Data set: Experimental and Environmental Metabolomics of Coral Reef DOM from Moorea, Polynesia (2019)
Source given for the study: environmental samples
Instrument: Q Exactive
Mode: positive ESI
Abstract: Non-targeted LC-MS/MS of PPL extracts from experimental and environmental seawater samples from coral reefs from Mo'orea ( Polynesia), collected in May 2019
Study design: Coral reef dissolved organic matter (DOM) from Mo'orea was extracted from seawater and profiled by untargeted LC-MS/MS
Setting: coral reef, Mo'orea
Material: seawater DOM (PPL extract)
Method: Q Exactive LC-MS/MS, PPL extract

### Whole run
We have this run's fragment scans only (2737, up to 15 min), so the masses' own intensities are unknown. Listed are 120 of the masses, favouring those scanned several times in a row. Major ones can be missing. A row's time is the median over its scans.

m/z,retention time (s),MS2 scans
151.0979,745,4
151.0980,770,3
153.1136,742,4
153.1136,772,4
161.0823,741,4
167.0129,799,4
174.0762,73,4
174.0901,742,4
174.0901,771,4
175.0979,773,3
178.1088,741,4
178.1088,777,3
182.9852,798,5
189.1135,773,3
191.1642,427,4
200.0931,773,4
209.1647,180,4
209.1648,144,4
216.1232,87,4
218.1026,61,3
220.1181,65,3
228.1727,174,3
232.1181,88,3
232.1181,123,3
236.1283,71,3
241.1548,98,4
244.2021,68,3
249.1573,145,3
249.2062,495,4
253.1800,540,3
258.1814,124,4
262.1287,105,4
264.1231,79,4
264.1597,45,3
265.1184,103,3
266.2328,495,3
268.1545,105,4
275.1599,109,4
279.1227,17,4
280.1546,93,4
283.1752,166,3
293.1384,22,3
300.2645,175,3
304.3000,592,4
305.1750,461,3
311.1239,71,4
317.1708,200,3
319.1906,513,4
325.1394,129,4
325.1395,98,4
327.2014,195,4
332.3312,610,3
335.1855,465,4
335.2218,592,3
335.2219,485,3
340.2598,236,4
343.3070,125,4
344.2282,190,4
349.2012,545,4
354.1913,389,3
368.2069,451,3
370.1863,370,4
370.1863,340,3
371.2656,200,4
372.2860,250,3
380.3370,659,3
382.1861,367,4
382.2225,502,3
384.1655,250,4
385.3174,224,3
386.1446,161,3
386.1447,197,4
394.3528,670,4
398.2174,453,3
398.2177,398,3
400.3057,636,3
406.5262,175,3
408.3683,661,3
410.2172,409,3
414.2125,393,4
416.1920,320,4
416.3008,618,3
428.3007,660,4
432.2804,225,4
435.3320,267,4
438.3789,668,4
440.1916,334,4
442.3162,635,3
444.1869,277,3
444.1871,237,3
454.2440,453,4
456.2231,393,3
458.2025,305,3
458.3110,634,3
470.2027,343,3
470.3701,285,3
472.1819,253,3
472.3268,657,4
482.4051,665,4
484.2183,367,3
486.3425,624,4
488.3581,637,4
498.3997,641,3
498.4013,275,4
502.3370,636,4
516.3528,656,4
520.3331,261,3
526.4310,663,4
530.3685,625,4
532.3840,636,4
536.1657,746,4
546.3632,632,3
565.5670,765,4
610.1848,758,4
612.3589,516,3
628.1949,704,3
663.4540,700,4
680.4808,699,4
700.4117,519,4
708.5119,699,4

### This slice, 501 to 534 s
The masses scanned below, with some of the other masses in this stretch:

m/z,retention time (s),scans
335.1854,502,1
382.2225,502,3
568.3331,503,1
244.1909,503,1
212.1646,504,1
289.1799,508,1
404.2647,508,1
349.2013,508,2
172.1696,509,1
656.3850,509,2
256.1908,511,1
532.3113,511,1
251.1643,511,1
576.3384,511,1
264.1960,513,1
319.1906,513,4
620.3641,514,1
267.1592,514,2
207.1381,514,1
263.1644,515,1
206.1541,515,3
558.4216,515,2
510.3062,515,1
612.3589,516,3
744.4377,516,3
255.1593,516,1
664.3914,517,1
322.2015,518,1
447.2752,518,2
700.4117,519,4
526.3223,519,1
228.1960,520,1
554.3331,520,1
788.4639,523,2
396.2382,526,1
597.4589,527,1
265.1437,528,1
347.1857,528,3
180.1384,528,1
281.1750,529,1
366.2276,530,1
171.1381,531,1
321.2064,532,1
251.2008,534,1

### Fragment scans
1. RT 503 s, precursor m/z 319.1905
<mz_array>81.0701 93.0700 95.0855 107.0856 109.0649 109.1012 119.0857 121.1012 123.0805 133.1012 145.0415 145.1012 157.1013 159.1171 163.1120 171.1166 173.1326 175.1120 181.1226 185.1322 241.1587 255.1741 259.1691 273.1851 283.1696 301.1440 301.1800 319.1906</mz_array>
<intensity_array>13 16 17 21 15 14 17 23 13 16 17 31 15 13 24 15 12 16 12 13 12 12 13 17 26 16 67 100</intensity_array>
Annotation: Composition C19H27O4+; not identified further. Estimated probability 1.00.
Fragment ions: 319.1906 C19H27O4+ precursor; 301.1800 C19H25O3+ (H2O lost); 283.1696 C19H23O2+ (2 H2O lost); 273.1851 C18H25O2+ (CH2O2 lost); 259.1691 C17H23O2+ (C2H4O2 lost); 255.1741 C18H23O+ (CH2O2 + H2O lost); 241.1587 C17H21O+ (C2H6O3 lost); 185.1322 C14H17+; 181.1226 C11H17O2+; 175.1120 C12H15O+; 173.1326 C13H17+; 171.1166 C13H15+; 163.1120 C11H15O+; 159.1171 C12H15+; 157.1013 C12H13+; 145.1012 C11H13+; 133.1012 C10H13+; 123.0805 C8H11O+; 121.1012 C9H13+; 119.0857 C9H11+; 109.1012 C8H13+; 109.0649 C7H9O+; 107.0856 C8H11+; 95.0855 C7H11+; 93.0700 C7H9+; 81.0701 C6H9+

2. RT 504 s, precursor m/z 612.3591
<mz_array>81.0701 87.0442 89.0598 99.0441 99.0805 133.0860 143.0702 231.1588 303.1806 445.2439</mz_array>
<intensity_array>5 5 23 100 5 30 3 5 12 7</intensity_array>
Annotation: C28H54NO13+; most likely C28H50O13 as [M+NH4]+. No structure assigned. Estimated probability 0.97.
Fragment ions: 303.1806 C15H27O6+; 231.1588 C12H23O4+; 133.0860 C6H13O3+; 99.0805 C6H11O+; 99.0441 C5H7O2+; 89.0598 C4H9O2+; 87.0442 C4H7O2+; 81.0701 C6H9+

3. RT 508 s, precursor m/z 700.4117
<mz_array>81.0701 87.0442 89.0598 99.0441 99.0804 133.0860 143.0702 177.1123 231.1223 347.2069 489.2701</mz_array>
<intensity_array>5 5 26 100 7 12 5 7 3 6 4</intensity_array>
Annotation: C32H62NO15+; most likely C32H58O15 as [M+NH4]+. No structure assigned. Estimated probability 0.99.
Fragment ions: 347.2069 C17H31O7+; 177.1123 C8H17O4+; 143.0702 C7H11O3+; 133.0860 C6H13O3+; 99.0804 C6H11O+; 99.0441 C5H7O2+; 89.0598 C4H9O2+; 87.0442 C4H7O2+; 81.0701 C6H9+

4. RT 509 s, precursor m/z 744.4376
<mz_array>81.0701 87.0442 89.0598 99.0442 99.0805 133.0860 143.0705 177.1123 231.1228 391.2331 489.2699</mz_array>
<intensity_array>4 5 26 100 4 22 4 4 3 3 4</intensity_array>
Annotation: C34H66NO16+; most likely C34H62O16 as [M+NH4]+. No structure assigned. Estimated probability 0.99.
Fragment ions: 143.0705 C7H11O3+; 133.0860 C6H13O3+; 99.0805 C6H11O+; 99.0442 C5H7O2+; 89.0598 C4H9O2+; 87.0442 C4H7O2+

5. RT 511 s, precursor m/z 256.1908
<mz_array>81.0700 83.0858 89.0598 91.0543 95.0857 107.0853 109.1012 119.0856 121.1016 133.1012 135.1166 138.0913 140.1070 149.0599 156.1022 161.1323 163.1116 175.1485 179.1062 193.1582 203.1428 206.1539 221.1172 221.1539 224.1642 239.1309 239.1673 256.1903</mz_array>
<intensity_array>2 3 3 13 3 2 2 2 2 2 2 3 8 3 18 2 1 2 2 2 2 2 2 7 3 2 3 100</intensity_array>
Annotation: Composition C14H26NO3+; not identified further. Estimated probability 0.96.
Fragment ions: 256.1903 C14H26NO3+ precursor; 224.1642 C13H22NO2+ (CH4O lost); 221.1539 C14H21O2+ (H2O + NH3 lost); 206.1539 C13H20NO+; 203.1428 C14H19O+ (2 H2O + NH3 lost); 193.1582 C13H21O+ (CH5NO2 lost); 179.1062 C11H15O2+; 175.1485 C13H19+; 163.1116 C11H15O+; 161.1323 C12H17+; 156.1022 C8H14NO2+; 140.1070 C8H14NO+; 138.0913 C8H12NO+; 135.1166 C10H15+; 133.1012 C10H13+; 121.1016 C9H13+; 119.0856 C9H11+; 109.1012 C8H13+; 107.0853 C8H11+; 95.0857 C7H11+; 91.0543 C7H7+; 83.0858 C6H11+; 81.0700 C6H9+

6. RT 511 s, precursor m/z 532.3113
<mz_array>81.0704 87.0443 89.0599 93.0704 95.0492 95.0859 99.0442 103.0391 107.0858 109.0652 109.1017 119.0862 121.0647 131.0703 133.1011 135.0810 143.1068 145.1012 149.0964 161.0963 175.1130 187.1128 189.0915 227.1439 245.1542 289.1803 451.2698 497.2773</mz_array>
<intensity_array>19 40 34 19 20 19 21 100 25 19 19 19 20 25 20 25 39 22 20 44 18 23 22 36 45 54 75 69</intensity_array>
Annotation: C26H46NO10+; most likely C26H42O10 as [M+NH4]+. No structure assigned. Estimated probability 0.90.
Fragment ions: 451.2698 C25H39O7+; 289.1803 C18H25O3+; 245.1542 C16H21O2+; 227.1439 C16H19O+; 189.0915 C12H13O2+; 187.1128 C13H15O+; 161.0963 C11H13O+; 149.0964 C10H13O+; 145.1012 C11H13+; 143.1068 C8H15O2+; 135.0810 C9H11O+; 133.1011 C10H13+; 131.0703 C6H11O3+; 121.0647 C8H9O+; 119.0862 C9H11+; 109.1017 C8H13+; 109.0652 C7H9O+; 107.0858 C8H11+; 103.0391 C4H7O3+; 99.0442 C5H7O2+; 95.0859 C7H11+; 95.0492 C6H7O+; 93.0704 C7H9+; 89.0599 C4H9O2+; 87.0443 C4H7O2+; 81.0704 C6H9+

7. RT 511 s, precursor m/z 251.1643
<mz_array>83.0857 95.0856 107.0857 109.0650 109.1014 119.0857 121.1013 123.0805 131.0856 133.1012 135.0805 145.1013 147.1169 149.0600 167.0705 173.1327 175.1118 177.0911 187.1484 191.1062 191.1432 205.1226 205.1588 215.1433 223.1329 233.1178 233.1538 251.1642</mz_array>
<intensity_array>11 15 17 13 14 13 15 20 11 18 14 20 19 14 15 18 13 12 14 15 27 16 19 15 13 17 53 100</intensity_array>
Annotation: C15H23O3+; most likely C15H22O3 as [M+H]+. No structure assigned. Estimated probability 0.90.
Fragment ions: 251.1642 C15H23O3+ precursor; 233.1538 C15H21O2+ (H2O lost); 223.1329 C13H19O3+ (C2H4 lost); 215.1433 C15H19O+ (2 H2O lost); 205.1588 C14H21O+ (CH2O2 lost); 205.1226 C13H17O2+ (C2H6O lost); 191.1432 C13H19O+ (C2H4O2 lost); 191.1062 C12H15O2+ (C3H8O lost); 187.1484 C14H19+ (CH2O2 + H2O lost); 177.0911 C11H13O2+ (C4H10O lost); 175.1118 C12H15O+ (C3H8O2 lost); 173.1327 C13H17+ (C2H6O3 lost); 167.0705 C9H11O3+ (C6H12 lost); 149.0600 C9H9O2+; 147.1169 C11H15+; 145.1013 C11H13+; 135.0805 C9H11O+; 133.1012 C10H13+; 131.0856 C10H11+; 123.0805 C8H11O+; 121.1013 C9H13+; 119.0857 C9H11+; 109.1014 C8H13+; 109.0650 C7H9O+; 107.0857 C8H11+; 95.0856 C7H11+; 83.0857 C6H11+

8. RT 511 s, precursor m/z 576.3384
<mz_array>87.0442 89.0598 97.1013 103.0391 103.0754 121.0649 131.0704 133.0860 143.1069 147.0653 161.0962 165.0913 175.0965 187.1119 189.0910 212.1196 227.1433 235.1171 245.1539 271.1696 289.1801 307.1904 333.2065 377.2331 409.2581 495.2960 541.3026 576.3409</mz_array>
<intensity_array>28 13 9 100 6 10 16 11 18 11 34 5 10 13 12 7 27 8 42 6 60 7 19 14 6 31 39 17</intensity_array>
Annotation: C28H50NO11+; most likely C28H46O11 as [M+NH4]+. No structure assigned. Estimated probability 0.98. Class: Benzene and substituted derivatives.
Fragment ions: 576.3409 C28H50NO11+ precursor; 541.3026 C28H45O10+ (H2O + NH3 lost); 495.2960 C27H43O8+; 409.2581 C23H37O6+; 307.1904 C18H27O4+; 289.1801 C18H25O3+; 271.1696 C18H23O2+; 245.1539 C16H21O2+; 235.1171 C10H19O6+; 227.1433 C16H19O+; 189.0910 C12H13O2+; 187.1119 C13H15O+; 175.0965 C8H15O4+; 165.0913 C10H13O2+; 161.0962 C11H13O+; 147.0653 C6H11O4+; 143.1069 C8H15O2+; 133.0860 C6H13O3+; 131.0704 C6H11O3+; 121.0649 C8H9O+; 103.0754 C5H11O2+; 103.0391 C4H7O3+; 97.1013 C7H13+; 89.0598 C4H9O2+; 87.0442 C4H7O2+

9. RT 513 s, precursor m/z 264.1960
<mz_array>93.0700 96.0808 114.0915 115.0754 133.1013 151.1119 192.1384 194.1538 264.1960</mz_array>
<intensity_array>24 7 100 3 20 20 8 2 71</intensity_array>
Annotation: Composition C16H26NO2+; not identified further. Estimated probability 1.00.
Fragment ions: 264.1960 C16H26NO2+ precursor; 192.1384 C12H18NO+ (C4H8O lost); 151.1119 C10H15O+; 133.1013 C10H13+; 114.0915 C6H12NO+; 96.0808 C6H10N+; 93.0700 C7H9+

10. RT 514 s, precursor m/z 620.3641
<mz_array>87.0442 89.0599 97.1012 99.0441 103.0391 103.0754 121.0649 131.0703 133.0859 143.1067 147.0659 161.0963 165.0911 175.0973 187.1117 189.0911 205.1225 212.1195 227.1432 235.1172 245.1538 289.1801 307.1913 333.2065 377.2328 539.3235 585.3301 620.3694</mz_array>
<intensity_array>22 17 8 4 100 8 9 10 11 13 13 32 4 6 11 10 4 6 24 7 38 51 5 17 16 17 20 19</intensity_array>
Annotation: C30H54NO12+; most likely C30H50O12 as [M+NH4]+. No structure assigned. Estimated probability 0.95.
Fragment ions: 620.3694 C30H54NO12+ precursor; 539.3235 C29H47O9+; 333.2065 C20H29O4+; 307.1913 C18H27O4+; 289.1801 C18H25O3+; 245.1538 C16H21O2+; 235.1172 C10H19O6+; 227.1432 C16H19O+; 205.1225 C13H17O2+; 189.0911 C12H13O2+; 187.1117 C13H15O+; 175.0973 C8H15O4+; 165.0911 C10H13O2+; 161.0963 C11H13O+; 147.0659 C6H11O4+; 143.1067 C8H15O2+; 133.0859 C6H13O3+; 131.0703 C6H11O3+; 121.0649 C8H9O+; 103.0754 C5H11O2+; 103.0391 C4H7O3+; 99.0441 C5H7O2+; 97.1012 C7H13+; 89.0599 C4H9O2+; 87.0442 C4H7O2+

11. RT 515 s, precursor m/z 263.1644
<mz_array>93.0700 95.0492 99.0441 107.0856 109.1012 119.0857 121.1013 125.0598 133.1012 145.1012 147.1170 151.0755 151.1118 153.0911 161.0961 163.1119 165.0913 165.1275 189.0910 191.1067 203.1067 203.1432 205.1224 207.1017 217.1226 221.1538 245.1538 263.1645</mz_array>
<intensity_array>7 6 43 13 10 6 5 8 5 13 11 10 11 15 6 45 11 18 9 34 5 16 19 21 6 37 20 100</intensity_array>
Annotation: Composition C16H23O3+; not identified further. Estimated probability 1.00.
Fragment ions: 263.1645 C16H23O3+ precursor; 245.1538 C16H21O2+ (H2O lost); 221.1538 C14H21O2+ (C2H2O lost); 217.1226 C14H17O2+ (C2H6O lost); 207.1017 C12H15O3+ (C4H8 lost); 205.1224 C13H17O2+ (C3H6O lost); 203.1432 C14H19O+ (C2H4O2 lost); 203.1067 C13H15O2+ (C3H8O lost); 191.1067 C12H15O2+ (C4H8O lost); 189.0910 C12H13O2+ (C4H10O lost); 165.1275 C11H17O+ (C5H6O2 lost); 165.0913 C10H13O2+ (C6H10O lost); 163.1119 C11H15O+; 161.0961 C11H13O+; 153.0911 C9H13O2+; 151.1118 C10H15O+; 151.0755 C9H11O2+; 147.1170 C11H15+; 145.1012 C11H13+; 133.1012 C10H13+; 125.0598 C7H9O2+; 121.1013 C9H13+; 119.0857 C9H11+; 109.1012 C8H13+; 107.0856 C8H11+; 99.0441 C5H7O2+; 95.0492 C6H7O+; 93.0700 C7H9+

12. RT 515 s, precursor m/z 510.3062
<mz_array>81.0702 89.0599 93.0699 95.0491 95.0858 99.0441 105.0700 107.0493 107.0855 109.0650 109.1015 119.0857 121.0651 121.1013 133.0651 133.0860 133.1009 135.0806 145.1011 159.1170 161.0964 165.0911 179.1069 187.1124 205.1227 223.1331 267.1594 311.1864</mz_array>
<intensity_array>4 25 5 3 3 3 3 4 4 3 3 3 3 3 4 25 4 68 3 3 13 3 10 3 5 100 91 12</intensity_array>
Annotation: C27H44NO8+; most likely C27H40O8 as [M+NH4]+. No structure assigned. Estimated probability 0.96.
Fragment ions: 311.1864 C17H27O5+; 267.1594 C15H23O4+; 223.1331 C13H19O3+; 205.1227 C13H17O2+; 179.1069 C11H15O2+; 161.0964 C11H13O+; 135.0806 C9H11O+; 107.0493 C7H7O+; 93.0699 C7H9+
Chance of each structure for C27H40O8 [M+NH4]+: CC(C)(c1ccc(OCCOCCOCCO)cc1)c1ccc(OCCOCCOCCO)cc1 0.25; CC(C)(c1ccc(OCCOCCO)cc1)c1ccc(OCCOCCOCCOCCO)cc1 (in silico) 0.08; CCC(c1ccc(OCCOCCOCCO)cc1)c1ccc(OCCOCCOCCO)cc1 0.04; none of these 0.63

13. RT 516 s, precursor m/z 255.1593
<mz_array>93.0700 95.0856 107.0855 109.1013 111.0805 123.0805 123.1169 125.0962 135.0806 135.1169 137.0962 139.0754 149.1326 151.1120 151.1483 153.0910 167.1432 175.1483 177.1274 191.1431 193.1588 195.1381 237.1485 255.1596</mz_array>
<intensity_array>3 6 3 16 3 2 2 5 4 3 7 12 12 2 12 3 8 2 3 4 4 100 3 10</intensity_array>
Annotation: Composition C14H23O4+; not identified further. Estimated probability 0.99.
Fragment ions: 255.1596 C14H23O4+ precursor; 195.1381 C12H19O2+ (C2H4O2 lost); 191.1431 C13H19O+ (CH2O2 + H2O lost); 167.1432 C11H19O+ (C3H4O3 lost); 151.1483 C11H19+; 149.1326 C11H17+; 139.0754 C8H11O2+; 137.0962 C9H13O+; 135.0806 C9H11O+; 125.0962 C8H13O+; 109.1013 C8H13+; 95.0856 C7H11+

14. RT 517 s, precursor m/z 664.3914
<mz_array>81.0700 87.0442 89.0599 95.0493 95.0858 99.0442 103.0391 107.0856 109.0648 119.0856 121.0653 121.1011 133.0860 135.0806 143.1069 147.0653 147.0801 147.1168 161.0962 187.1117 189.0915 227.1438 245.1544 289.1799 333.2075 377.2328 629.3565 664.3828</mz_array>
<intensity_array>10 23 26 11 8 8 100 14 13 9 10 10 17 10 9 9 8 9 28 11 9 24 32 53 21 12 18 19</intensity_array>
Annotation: C32H58NO13+; most likely C32H54O13 as [M+NH4]+. No structure assigned. Estimated probability 0.91.
Fragment ions: 289.1799 C18H25O3+; 245.1544 C16H21O2+; 227.1438 C16H19O+; 189.0915 C12H13O2+; 187.1117 C13H15O+; 161.0962 C11H13O+; 147.1168 C11H15+; 147.0801 C10H11O+; 147.0653 C6H11O4+; 143.1069 C8H15O2+; 135.0806 C9H11O+; 133.0860 C6H13O3+; 121.1011 C9H13+; 121.0653 C8H9O+; 119.0856 C9H11+; 109.0648 C7H9O+; 107.0856 C8H11+; 103.0391 C4H7O3+; 99.0442 C5H7O2+; 95.0858 C7H11+; 95.0493 C6H7O+; 89.0599 C4H9O2+; 87.0442 C4H7O2+; 81.0700 C6H9+

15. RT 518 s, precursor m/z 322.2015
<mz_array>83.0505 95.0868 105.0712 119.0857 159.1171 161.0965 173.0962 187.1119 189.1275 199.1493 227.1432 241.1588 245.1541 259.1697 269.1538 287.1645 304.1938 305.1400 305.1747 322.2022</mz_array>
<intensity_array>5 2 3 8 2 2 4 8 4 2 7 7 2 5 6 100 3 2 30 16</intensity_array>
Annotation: C18H28NO4+; most likely C18H24O4 as [M+NH4]+. No structure assigned. Estimated probability 0.99.
Fragment ions: 322.2022 C18H28NO4+ precursor; 305.1747 C18H25O4+ (NH3 lost); 287.1645 C18H23O3+ (H2O + NH3 lost); 269.1538 C18H21O2+ (2 H2O + NH3 lost); 259.1697 C17H23O2+ (CH5NO2 lost); 241.1588 C17H21O+; 227.1432 C16H19O+; 189.1275 C13H17O+; 187.1119 C13H15O+; 119.0857 C9H11+
Chance of each structure for C18H24O4 [M+NH4]+: CC1=CC(=O)C(C)(CCC(=O)O)C2C3CC4CC12CC4(C)O3 0.14; CC(C=CC1(O)C(C)=C(C2CC2)C(=O)CC1(C)C)=CC(=O)O 0.13; C=CCC1=C(C)C(O)(C=CC(C)=CC(=O)O)C(C)(C)CC1=O 0.06; CC12CCC34CC3(CC(=O)O)C(=O)CCC4C1(C)CCC2=O 0.06; none of these 0.61

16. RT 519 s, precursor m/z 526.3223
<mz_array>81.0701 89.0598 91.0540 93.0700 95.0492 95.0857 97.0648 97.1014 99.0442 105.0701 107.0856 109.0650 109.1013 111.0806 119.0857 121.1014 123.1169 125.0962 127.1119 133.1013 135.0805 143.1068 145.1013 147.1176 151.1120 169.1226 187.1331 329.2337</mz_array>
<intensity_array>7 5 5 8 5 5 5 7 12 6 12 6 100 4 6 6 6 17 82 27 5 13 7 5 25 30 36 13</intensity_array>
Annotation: C24H48NO11+; most likely C24H44O11 as [M+NH4]+. No structure assigned. Estimated probability 0.99. Class: Fatty Acyls.
Fragment ions: 187.1331 C10H19O3+; 169.1226 C10H17O2+; 151.1120 C10H15O+; 147.1176 C11H15+; 145.1013 C11H13+; 143.1068 C8H15O2+; 135.0805 C9H11O+; 133.1013 C10H13+; 127.1119 C8H15O+; 125.0962 C8H13O+; 123.1169 C9H15+; 121.1014 C9H13+; 119.0857 C9H11+; 111.0806 C7H11O+; 109.1013 C8H13+; 109.0650 C7H9O+; 107.0856 C8H11+; 105.0701 C8H9+; 99.0442 C5H7O2+; 97.1014 C7H13+; 97.0648 C6H9O+; 95.0857 C7H11+; 95.0492 C6H7O+; 93.0700 C7H9+; 91.0540 C7H7+; 89.0598 C4H9O2+; 81.0701 C6H9+

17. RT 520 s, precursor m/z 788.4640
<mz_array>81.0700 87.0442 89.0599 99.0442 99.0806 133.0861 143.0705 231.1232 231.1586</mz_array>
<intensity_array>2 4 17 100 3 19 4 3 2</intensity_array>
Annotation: C36H70NO17+; most likely C36H66O17 as [M+NH4]+. No structure assigned. Estimated probability 0.95.
Fragment ions: 143.0705 C7H11O3+; 133.0861 C6H13O3+; 99.0442 C5H7O2+; 89.0599 C4H9O2+

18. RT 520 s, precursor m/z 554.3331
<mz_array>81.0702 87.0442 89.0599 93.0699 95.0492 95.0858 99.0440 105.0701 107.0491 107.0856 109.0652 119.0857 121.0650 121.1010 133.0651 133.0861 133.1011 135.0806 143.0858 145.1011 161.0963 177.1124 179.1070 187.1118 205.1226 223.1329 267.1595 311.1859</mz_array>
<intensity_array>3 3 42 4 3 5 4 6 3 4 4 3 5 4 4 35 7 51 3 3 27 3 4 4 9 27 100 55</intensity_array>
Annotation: C29H48NO9+; most likely C29H44O9 as [M+NH4]+. No structure assigned. Estimated probability 0.96.
Fragment ions: 311.1859 C17H27O5+; 267.1595 C15H23O4+; 223.1329 C13H19O3+; 205.1226 C13H17O2+; 187.1118 C13H15O+; 179.1070 C11H15O2+; 161.0963 C11H13O+; 135.0806 C9H11O+; 133.1011 C10H13+; 133.0861 C6H13O3+; 133.0651 C9H9O+; 121.0650 C8H9O+; 105.0701 C8H9+; 99.0440 C5H7O2+; 95.0858 C7H11+; 93.0699 C7H9+; 89.0599 C4H9O2+
Chance of each structure for C29H44O9 [M+NH4]+: CC(C)(c1ccc(OCCOCCOCCO)cc1)c1ccc(OCCOCCOCCOCCO)cc1 (in silico) 0.16; CC(C)(c1ccc(OCCOCCOCCO)cc1)c1ccc(OCCOCCOCCO)c(CCO)c1 0.06; none of these 0.78

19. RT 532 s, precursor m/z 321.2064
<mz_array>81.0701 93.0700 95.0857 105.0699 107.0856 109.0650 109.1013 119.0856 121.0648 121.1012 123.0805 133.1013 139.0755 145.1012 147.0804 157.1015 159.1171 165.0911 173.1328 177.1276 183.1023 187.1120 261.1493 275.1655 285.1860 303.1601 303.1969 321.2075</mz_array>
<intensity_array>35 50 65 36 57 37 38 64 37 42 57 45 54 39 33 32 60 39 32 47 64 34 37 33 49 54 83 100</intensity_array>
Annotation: Composition C19H29O4+; not identified further. Estimated probability 1.00.
Fragment ions: 321.2075 C19H29O4+ precursor; 285.1860 C19H25O2+ (2 H2O lost); 261.1493 C16H21O3+ (C3H8O lost); 187.1120 C13H15O+; 183.1023 C10H15O3+; 177.1276 C12H17O+; 173.1328 C13H17+; 165.0911 C10H13O2+; 159.1171 C12H15+; 157.1015 C12H13+; 147.0804 C10H11O+; 145.1012 C11H13+; 139.0755 C8H11O2+; 133.1013 C10H13+; 123.0805 C8H11O+; 121.1012 C9H13+; 121.0648 C8H9O+; 119.0856 C9H11+; 109.1013 C8H13+; 109.0650 C7H9O+; 107.0856 C8H11+; 105.0699 C8H9+; 95.0857 C7H11+; 93.0700 C7H9+; 81.0701 C6H9+

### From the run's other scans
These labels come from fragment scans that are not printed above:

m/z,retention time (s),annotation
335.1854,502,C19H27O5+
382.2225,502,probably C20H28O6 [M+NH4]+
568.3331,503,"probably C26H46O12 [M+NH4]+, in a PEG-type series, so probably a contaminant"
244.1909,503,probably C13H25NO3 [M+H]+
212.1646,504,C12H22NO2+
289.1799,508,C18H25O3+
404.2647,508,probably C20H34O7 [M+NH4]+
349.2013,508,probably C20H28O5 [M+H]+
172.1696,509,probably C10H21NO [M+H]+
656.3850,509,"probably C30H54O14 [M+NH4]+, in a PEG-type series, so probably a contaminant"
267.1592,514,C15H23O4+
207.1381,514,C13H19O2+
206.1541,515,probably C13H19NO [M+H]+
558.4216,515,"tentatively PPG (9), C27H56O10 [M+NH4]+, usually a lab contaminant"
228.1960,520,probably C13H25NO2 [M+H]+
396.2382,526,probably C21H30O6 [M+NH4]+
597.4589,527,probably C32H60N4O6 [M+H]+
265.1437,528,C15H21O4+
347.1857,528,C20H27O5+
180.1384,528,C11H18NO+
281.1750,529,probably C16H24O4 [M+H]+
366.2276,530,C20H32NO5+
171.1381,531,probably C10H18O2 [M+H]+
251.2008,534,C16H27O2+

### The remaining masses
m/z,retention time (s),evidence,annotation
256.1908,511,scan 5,C14H26NO3+
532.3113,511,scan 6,probably C26H42O10 [M+NH4]+
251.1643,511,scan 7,probably C15H22O3 [M+H]+
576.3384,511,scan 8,probably C28H46O11 [M+NH4]+
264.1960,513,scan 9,C16H26NO2+
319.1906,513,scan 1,C19H27O4+
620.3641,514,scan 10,probably C30H50O12 [M+NH4]+
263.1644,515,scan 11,C16H23O3+
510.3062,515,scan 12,probably C27H40O8 [M+NH4]+
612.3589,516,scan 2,"probably C28H50O13 [M+NH4]+, in a PEG-type series, so probably a contaminant"
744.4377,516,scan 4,"probably C34H62O16 [M+NH4]+, in a PEG-type series, so probably a contaminant"
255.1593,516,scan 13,C14H23O4+
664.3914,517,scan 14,probably C32H54O13 [M+NH4]+
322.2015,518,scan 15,probably C18H24O4 [M+NH4]+
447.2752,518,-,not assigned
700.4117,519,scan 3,"probably C32H58O15 [M+NH4]+, in a PEG-type series, so probably a contaminant"
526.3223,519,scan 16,probably C24H44O11 [M+NH4]+
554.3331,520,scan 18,probably C29H44O9 [M+NH4]+
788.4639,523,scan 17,"probably C36H66O17 [M+NH4]+, in a PEG-type series, so probably a contaminant"
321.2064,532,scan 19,C19H29O4+